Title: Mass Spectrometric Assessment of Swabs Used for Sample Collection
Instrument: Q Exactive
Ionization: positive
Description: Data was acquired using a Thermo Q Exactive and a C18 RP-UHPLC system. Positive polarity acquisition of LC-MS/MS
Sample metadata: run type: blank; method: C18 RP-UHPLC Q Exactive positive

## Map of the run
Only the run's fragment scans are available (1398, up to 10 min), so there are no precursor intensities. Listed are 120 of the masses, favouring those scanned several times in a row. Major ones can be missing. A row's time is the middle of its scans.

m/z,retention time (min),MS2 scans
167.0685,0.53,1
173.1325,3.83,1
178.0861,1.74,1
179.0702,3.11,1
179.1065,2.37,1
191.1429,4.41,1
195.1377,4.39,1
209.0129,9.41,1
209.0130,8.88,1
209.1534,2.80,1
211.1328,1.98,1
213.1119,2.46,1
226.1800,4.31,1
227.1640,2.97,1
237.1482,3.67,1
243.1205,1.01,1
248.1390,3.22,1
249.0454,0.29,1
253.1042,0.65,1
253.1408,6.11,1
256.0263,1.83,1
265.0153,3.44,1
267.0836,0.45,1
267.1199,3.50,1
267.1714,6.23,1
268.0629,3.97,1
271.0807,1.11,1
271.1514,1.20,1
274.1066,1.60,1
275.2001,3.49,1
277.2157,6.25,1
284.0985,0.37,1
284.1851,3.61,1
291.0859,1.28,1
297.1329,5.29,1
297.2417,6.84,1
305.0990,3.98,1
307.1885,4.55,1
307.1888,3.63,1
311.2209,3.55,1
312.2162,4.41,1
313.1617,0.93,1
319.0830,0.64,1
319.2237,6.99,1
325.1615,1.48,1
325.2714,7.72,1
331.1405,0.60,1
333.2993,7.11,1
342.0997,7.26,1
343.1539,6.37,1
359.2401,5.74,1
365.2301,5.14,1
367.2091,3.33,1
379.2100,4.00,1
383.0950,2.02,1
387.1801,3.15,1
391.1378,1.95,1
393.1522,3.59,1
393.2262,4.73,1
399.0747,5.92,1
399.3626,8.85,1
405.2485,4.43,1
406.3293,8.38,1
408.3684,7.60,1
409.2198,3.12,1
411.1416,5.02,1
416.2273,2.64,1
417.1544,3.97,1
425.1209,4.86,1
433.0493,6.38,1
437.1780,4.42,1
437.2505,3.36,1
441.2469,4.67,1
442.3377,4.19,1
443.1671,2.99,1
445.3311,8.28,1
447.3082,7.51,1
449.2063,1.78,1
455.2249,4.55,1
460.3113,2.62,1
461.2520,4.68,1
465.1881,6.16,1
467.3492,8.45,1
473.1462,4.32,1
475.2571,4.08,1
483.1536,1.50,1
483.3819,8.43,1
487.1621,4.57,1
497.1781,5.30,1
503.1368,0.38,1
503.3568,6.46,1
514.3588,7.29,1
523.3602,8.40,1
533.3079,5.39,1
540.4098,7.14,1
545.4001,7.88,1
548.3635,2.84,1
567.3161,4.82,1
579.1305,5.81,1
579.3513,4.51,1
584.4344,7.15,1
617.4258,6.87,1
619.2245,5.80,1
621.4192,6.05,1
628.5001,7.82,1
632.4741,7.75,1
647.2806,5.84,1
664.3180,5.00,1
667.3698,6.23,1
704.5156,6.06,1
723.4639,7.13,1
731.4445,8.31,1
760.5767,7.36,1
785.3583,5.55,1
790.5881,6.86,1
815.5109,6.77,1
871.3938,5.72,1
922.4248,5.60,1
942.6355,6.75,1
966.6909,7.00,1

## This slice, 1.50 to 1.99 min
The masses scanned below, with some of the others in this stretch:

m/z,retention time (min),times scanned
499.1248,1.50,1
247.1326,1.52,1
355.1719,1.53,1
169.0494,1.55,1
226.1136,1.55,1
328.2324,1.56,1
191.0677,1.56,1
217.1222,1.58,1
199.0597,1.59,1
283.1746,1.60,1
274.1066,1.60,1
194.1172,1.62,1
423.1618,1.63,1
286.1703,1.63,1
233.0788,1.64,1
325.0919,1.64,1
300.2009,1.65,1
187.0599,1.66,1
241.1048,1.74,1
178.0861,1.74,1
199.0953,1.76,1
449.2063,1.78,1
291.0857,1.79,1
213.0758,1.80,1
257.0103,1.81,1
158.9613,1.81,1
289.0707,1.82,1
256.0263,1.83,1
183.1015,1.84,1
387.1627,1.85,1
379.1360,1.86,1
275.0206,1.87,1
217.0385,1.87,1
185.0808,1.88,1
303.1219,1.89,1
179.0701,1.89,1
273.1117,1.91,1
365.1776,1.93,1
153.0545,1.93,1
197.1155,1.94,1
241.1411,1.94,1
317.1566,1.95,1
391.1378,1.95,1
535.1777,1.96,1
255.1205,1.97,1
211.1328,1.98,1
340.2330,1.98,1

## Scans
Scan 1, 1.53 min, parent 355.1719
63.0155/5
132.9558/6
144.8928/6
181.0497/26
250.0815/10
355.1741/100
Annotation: Ion formula probably C16H28NaO7+.
Peaks: 181.0497 = C9H9O4+; 355.1741 = C16H28NaO7+ (precursor)

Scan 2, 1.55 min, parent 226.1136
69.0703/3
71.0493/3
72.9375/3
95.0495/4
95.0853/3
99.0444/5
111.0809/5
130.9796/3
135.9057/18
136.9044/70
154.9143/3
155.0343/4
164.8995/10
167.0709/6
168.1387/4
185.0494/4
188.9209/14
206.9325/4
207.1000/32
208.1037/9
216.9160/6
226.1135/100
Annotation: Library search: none. No confident formula.

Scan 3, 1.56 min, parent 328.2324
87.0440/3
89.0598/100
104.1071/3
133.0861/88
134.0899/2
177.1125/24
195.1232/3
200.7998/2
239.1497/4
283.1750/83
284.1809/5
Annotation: [M+NH4]+ of C14H30O7; best candidate, uncertain: CCOCCOCCOCCOCCOCCOCCO. Likely class: Organooxygen compounds.
Candidates for C14H30O7 [M+NH4]+, with the chance of each: CCOCCOCCOCCOCCOCCOCCO: 63%; none of these: 37%
Peaks: 89.0598 = C4H9O2+; 133.0861 = C6H13O3+; 177.1125 = C8H17O4+; 239.1497 = C10H23O6+ loss of C4H11NO; 283.1750 = C12H27O7+ loss of C2H7N

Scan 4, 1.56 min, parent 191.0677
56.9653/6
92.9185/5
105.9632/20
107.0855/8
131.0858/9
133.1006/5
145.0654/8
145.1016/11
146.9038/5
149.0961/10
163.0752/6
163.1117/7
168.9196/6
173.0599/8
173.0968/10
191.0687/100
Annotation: Ion formula probably C9H12NaO3+.

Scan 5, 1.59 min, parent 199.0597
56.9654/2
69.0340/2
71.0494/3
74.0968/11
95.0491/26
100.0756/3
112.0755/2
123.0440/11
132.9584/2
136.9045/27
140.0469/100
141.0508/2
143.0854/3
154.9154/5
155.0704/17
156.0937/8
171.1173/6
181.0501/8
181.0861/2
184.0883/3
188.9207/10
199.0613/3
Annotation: Tentatively Syringic acid, COc1cc(C(=O)O)cc(OC)c1O or a related isomer (C9H10O5, [M+H]+). Likely class: Benzene and substituted derivatives. This scan alone may not settle the call.
Candidates for C9H10O5 [M+H]+, with the chance of each: Syringic acid, COc1cc(C(=O)O)cc(OC)c1O: 31%; 3-Hydroxy-4,5-dimethoxybenzoic acid, COc1cc(C(=O)O)cc(O)c1OC: 17%; none of these: 52%
Peaks: 95.0491 = C6H7O+; 123.0440 = C7H7O2+ loss of C2H4O3; 140.0469 = C7H8O3+•; 155.0704 = C8H11O3+ loss of CO2; 181.0501 = C9H9O4+ loss of H2O; 199.0613 = C9H11O5+ (precursor)

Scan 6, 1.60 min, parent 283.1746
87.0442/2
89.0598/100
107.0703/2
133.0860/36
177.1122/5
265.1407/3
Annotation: Hexaethylene glycol, C12H26O7, [M+H]+, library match (level 2). SMILES OCCOCCOCCOCCOCCOCCO. Belongs to Organooxygen compounds.
Peaks: 87.0442 = C4H7O2+; 89.0598 = C4H9O2+ (piece *CCOCCO); 133.0860 = C6H13O3+ (piece *CCOCCOCCO); 177.1122 = C8H17O4+ (piece *CCOCCOCCOCCO)

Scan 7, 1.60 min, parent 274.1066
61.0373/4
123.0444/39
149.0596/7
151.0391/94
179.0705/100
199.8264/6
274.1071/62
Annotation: Composition C15H16NO4+; not identified further. This scan alone may not settle the call.
Peaks: 123.0444 = C7H7O2+; 149.0596 = C9H9O2+; 151.0391 = C8H7O3+; 179.0705 = C10H11O3+ loss of C5H5NO; 274.1071 = C15H16NO4+ (precursor)

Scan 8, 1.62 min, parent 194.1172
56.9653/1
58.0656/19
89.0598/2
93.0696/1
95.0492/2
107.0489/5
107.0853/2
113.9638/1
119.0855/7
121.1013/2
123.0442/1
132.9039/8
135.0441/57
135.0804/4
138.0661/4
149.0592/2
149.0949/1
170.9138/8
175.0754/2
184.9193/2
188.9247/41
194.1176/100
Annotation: Tentatively (4-carboxyphenyl)methyl-trimethylazanium, C[N+](C)(C)Cc1ccc(C(=O)O)cc1 or a related isomer (C11H16NO2, [M]+).
Candidates for C11H16NO2 [M]+, with the chance of each: (4-carboxyphenyl)methyl-trimethylazanium, C[N+](C)(C)Cc1ccc(C(=O)O)cc1: 49%; (3-carboxyphenyl)methyl-trimethylazanium, C[N+](C)(C)Cc1cccc(C(=O)O)c1: 3%; none of these: 48%
Peaks: 58.0656 = C3H8N+; 107.0489 = C7H7O+ loss of C4H9NO; 119.0855 = C9H11+ loss of C2H5NO2; 135.0441 = C8H7O2+ loss of C3H9N; 135.0804 = C9H11O+ loss of C2H5NO; 194.1176 = C11H16NO2+ (precursor)

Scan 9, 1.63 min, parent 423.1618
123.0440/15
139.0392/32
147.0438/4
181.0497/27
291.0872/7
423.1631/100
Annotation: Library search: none. Ranked ion formulas (unconfirmed): C16H27N2O11+ 0.15. Low-mass fragments fit 139.0392 C7H7O3+, 123.0440 C7H7O2+.

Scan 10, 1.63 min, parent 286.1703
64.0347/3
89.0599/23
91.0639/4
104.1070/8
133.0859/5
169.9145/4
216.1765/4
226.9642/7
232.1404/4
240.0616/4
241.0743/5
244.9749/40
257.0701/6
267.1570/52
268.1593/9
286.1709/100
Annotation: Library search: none. No confident formula.

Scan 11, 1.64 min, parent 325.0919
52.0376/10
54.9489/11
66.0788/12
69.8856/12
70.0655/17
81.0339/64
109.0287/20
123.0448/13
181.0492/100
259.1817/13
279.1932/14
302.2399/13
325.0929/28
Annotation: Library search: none. No confident formula. Low-mass fragments fit 123.0448 C7H7O2+, 109.0287 C6H5O2+, 81.0339 C5H5O+, 70.0655 C4H8N+. Possible markers: 70.0655 (proline immonium).

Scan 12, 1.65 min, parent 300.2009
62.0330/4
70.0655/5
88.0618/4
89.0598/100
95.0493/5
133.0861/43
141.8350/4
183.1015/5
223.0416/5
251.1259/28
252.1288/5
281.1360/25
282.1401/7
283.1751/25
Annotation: Comes out with scan 6, and the two masses fit one molecule, C12H26O7, as [M+H]+ there and [M+NH4]+ here. [M+NH4]+ of C12H26O7, probably Hexaethylene glycol, OCCOCCOCCOCCOCCOCCO. Likely class: Organooxygen compounds.
Candidates for C12H26O7 [M+NH4]+, with the chance of each: Hexaethylene glycol, OCCOCCOCCOCCOCCOCCO: 80%; none of these: 20%
Peaks: 89.0598 = C4H9O2+ (piece *CCOCCO); 95.0493 = C6H7O+; 133.0861 = C6H13O3+ (piece *CCOCCOCCO); 183.1015 = C10H15O3+; 283.1751 = C12H27O7+ loss of NH3

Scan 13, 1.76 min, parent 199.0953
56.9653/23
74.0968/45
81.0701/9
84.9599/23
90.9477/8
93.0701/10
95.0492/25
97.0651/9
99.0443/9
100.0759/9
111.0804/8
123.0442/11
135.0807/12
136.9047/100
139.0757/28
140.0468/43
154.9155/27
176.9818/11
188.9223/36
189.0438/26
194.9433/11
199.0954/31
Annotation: Ion formula probably C10H15O4+. This scan alone may not settle the call. Much of the strong signal is not assigned to this ion.

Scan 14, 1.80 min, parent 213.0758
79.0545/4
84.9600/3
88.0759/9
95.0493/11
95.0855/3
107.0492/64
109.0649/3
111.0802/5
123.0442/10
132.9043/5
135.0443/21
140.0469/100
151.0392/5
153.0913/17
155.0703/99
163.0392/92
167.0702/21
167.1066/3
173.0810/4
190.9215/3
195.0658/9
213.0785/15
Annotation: [M+H]+ of C10H12O5, probably Danielone, COc1cc(C(=O)CO)cc(OC)c1O. Likely class: Organooxygen compounds.
Candidates for C10H12O5 [M+H]+, with the chance of each: Danielone, COc1cc(C(=O)CO)cc(OC)c1O: 75%; none of these: 25%
Peaks: 95.0493 = C6H7O+; 107.0492 = C7H7O+; 111.0802 = C7H11O+; 123.0442 = C7H7O2+ loss of C3H6O3; 135.0443 = C8H7O2+ methylenedioxybenzyl or methoxybenzoyl; 140.0469 = C7H8O3+•; 151.0392 = C8H7O3+ loss of C2H6O2; 155.0703 = C8H11O3+ (piece *c1cc(OC)c(O)c(OC)c1); 163.0392 = C9H7O3+; 167.0702 = C9H11O3+ loss of CH2O2; 195.0658 = C10H11O4+ loss of H2O

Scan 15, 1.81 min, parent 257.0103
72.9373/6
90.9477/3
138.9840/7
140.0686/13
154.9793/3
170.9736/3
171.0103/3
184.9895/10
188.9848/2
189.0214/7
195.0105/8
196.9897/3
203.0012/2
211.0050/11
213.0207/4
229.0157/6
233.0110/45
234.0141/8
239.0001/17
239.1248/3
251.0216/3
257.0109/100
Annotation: Likely iron adduct ion: FeC9H13O5+.

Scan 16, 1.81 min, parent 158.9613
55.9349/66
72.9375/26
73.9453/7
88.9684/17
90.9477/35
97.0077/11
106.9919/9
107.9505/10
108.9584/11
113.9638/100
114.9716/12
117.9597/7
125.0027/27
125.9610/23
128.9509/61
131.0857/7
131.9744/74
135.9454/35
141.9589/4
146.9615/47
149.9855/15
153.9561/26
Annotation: Likely salt cluster ion.

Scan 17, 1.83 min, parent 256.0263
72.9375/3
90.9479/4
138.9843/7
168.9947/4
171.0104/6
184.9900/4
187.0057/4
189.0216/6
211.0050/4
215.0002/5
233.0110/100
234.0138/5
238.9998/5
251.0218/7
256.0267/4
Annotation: Likely iron adduct ion: FeC9H14NO4+.

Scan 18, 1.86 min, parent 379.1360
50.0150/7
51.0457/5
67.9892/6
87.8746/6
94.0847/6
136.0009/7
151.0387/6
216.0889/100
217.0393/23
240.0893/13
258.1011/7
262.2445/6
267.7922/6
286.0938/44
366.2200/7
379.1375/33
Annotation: Likely formula C15H18N6O6 ([M+H]+, ion C15H19N6O6+). This scan alone may not settle the call.
Candidates for C15H18N6O6 [M+H]+, with the chance of each: COC(=O)NC(C(=O)O)C(O)Cc1c(C)nc2n(C)c3nc[nH]c3c(=O)n12 (in silico): 18%; none of these: 82%
Peaks: 151.0387 = C8H7O3+; 216.0889 = C10H10N5O+; 286.0938 = C13H12N5O3+ loss of C2H7NO3; 379.1375 = C15H19N6O6+ (precursor)

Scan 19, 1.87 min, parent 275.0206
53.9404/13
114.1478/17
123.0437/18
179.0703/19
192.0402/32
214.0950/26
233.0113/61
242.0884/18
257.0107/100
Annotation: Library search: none. No confident formula. Precursor loses H2O to 257.0107, C2H2O to 233.0113.

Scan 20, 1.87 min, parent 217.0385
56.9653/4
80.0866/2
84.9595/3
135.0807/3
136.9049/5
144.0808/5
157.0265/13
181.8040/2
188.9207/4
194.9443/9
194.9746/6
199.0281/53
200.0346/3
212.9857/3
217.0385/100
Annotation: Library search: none. Ranked ion formulas (unconfirmed): C5H15O5P2+ 0.71. If right, neutral C5H14O5P2, [M+H]+. Precursor loses H2O to 199.0281.

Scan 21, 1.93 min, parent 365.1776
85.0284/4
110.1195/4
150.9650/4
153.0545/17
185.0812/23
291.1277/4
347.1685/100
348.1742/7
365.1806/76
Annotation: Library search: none. Ranked ion formulas (unconfirmed): C20H29O4S+ 0.87. If right, neutral C20H28O4S, [M+H]+. Assuming C20H29O4S+: fragment formulas: 347.1685 C20H27O3S+, 185.0812 C9H13O4+, 153.0545 C8H9O3+. Precursor loses H2O to 347.1685.

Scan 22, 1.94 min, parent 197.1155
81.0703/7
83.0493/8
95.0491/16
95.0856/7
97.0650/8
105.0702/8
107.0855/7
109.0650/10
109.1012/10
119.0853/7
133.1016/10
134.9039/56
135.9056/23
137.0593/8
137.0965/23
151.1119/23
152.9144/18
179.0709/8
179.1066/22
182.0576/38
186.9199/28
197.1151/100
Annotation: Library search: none. No confident formula. Low-mass fragments fit 151.1119 C10H15O+, 119.0853 C9H11+, 109.1012 C8H13+, 109.0650 C7H9O+, 107.0855 C8H11+, 97.0650 C6H9O+, 95.0856 C7H11+, 95.0491 C6H7O+, 83.0493 C5H7O+.

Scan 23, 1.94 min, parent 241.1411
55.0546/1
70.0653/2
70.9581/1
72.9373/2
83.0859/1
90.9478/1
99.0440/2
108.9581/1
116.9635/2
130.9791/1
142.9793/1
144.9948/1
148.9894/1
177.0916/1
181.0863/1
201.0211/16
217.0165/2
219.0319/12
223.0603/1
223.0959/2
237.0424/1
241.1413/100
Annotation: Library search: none. No confident formula. Low-mass fragments fit 70.0653 C4H8N+.

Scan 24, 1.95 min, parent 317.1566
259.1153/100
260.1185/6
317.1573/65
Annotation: Ion formula probably C13H26NaO7+.
Peaks: 259.1153 = C10H20NaO6+ loss of C3H6O; 317.1573 = C13H26NaO7+ (precursor)

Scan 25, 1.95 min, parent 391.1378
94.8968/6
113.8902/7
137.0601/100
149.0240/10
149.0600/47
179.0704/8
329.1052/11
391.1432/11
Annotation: Ion formula probably C20H23O8+.
Peaks: 137.0601 = C8H9O2+; 149.0240 = C8H5O3+; 149.0600 = C9H9O2+; 179.0704 = C10H11O3+; 391.1432 = C20H23O8+ (precursor)

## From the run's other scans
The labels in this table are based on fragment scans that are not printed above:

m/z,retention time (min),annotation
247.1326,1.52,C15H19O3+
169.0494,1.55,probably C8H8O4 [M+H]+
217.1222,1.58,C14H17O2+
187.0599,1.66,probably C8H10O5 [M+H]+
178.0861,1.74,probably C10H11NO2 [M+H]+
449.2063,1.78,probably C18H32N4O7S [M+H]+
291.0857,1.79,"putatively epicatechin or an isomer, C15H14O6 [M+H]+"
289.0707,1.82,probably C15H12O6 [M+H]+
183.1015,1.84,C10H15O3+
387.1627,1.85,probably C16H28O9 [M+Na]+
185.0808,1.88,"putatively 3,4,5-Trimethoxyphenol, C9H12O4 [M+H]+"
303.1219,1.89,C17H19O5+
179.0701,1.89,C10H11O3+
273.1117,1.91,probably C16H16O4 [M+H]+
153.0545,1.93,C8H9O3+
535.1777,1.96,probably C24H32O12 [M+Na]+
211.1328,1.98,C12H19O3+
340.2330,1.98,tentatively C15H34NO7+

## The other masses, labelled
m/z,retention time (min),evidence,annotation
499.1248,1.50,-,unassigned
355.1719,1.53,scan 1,tentatively C16H28NaO7+
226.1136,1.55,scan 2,unassigned
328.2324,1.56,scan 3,"tentatively CCOCCOCCOCCOCCOCCOCCO, C14H30O7 [M+NH4]+, usually a lab contaminant"
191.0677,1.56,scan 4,tentatively C9H12NaO3+
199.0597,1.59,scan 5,"tentatively Syringic acid or an isomer, C9H10O5 [M+H]+"
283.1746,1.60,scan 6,"putatively Hexaethylene glycol, C12H26O7 [M+H]+, usually a lab contaminant"
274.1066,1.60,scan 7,probably C15H16NO4+
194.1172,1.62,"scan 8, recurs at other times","tentatively (4-carboxyphenyl)methyl-trimethylazanium or an isomer, C11H16NO2 [M]+, usually a lab contaminant (perhaps background, or a peak's tail)"
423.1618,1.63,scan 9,unassigned
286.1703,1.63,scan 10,unassigned
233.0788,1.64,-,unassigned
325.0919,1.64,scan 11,unassigned
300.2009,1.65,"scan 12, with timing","probably [M+NH4]+ of the molecule that gives 283.1746 (putatively Hexaethylene glycol), usually a lab contaminant"
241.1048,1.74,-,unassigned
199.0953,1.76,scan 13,tentatively C10H15O4+ (the spectrum may be mixed)
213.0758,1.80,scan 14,"likely Danielone, C10H12O5 [M+H]+"
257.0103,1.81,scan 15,probably an iron adduct ion
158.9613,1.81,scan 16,probably a salt cluster ion
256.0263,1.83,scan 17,probably an iron adduct ion
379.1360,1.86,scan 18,probably C15H18N6O6 [M+H]+
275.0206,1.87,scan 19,unassigned
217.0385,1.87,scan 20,unassigned
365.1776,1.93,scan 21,unassigned
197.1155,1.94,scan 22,unassigned
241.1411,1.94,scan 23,unassigned
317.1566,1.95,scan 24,tentatively C13H26NaO7+
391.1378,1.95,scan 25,tentatively C20H23O8+
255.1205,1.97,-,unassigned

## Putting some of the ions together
- At 1.60 min, 2 masses probably come from one molecule, putatively Hexaethylene glycol (C12H26O7), usually a lab contaminant: 283.1746 [M+H]+ and 300.2009 [M+NH4]+.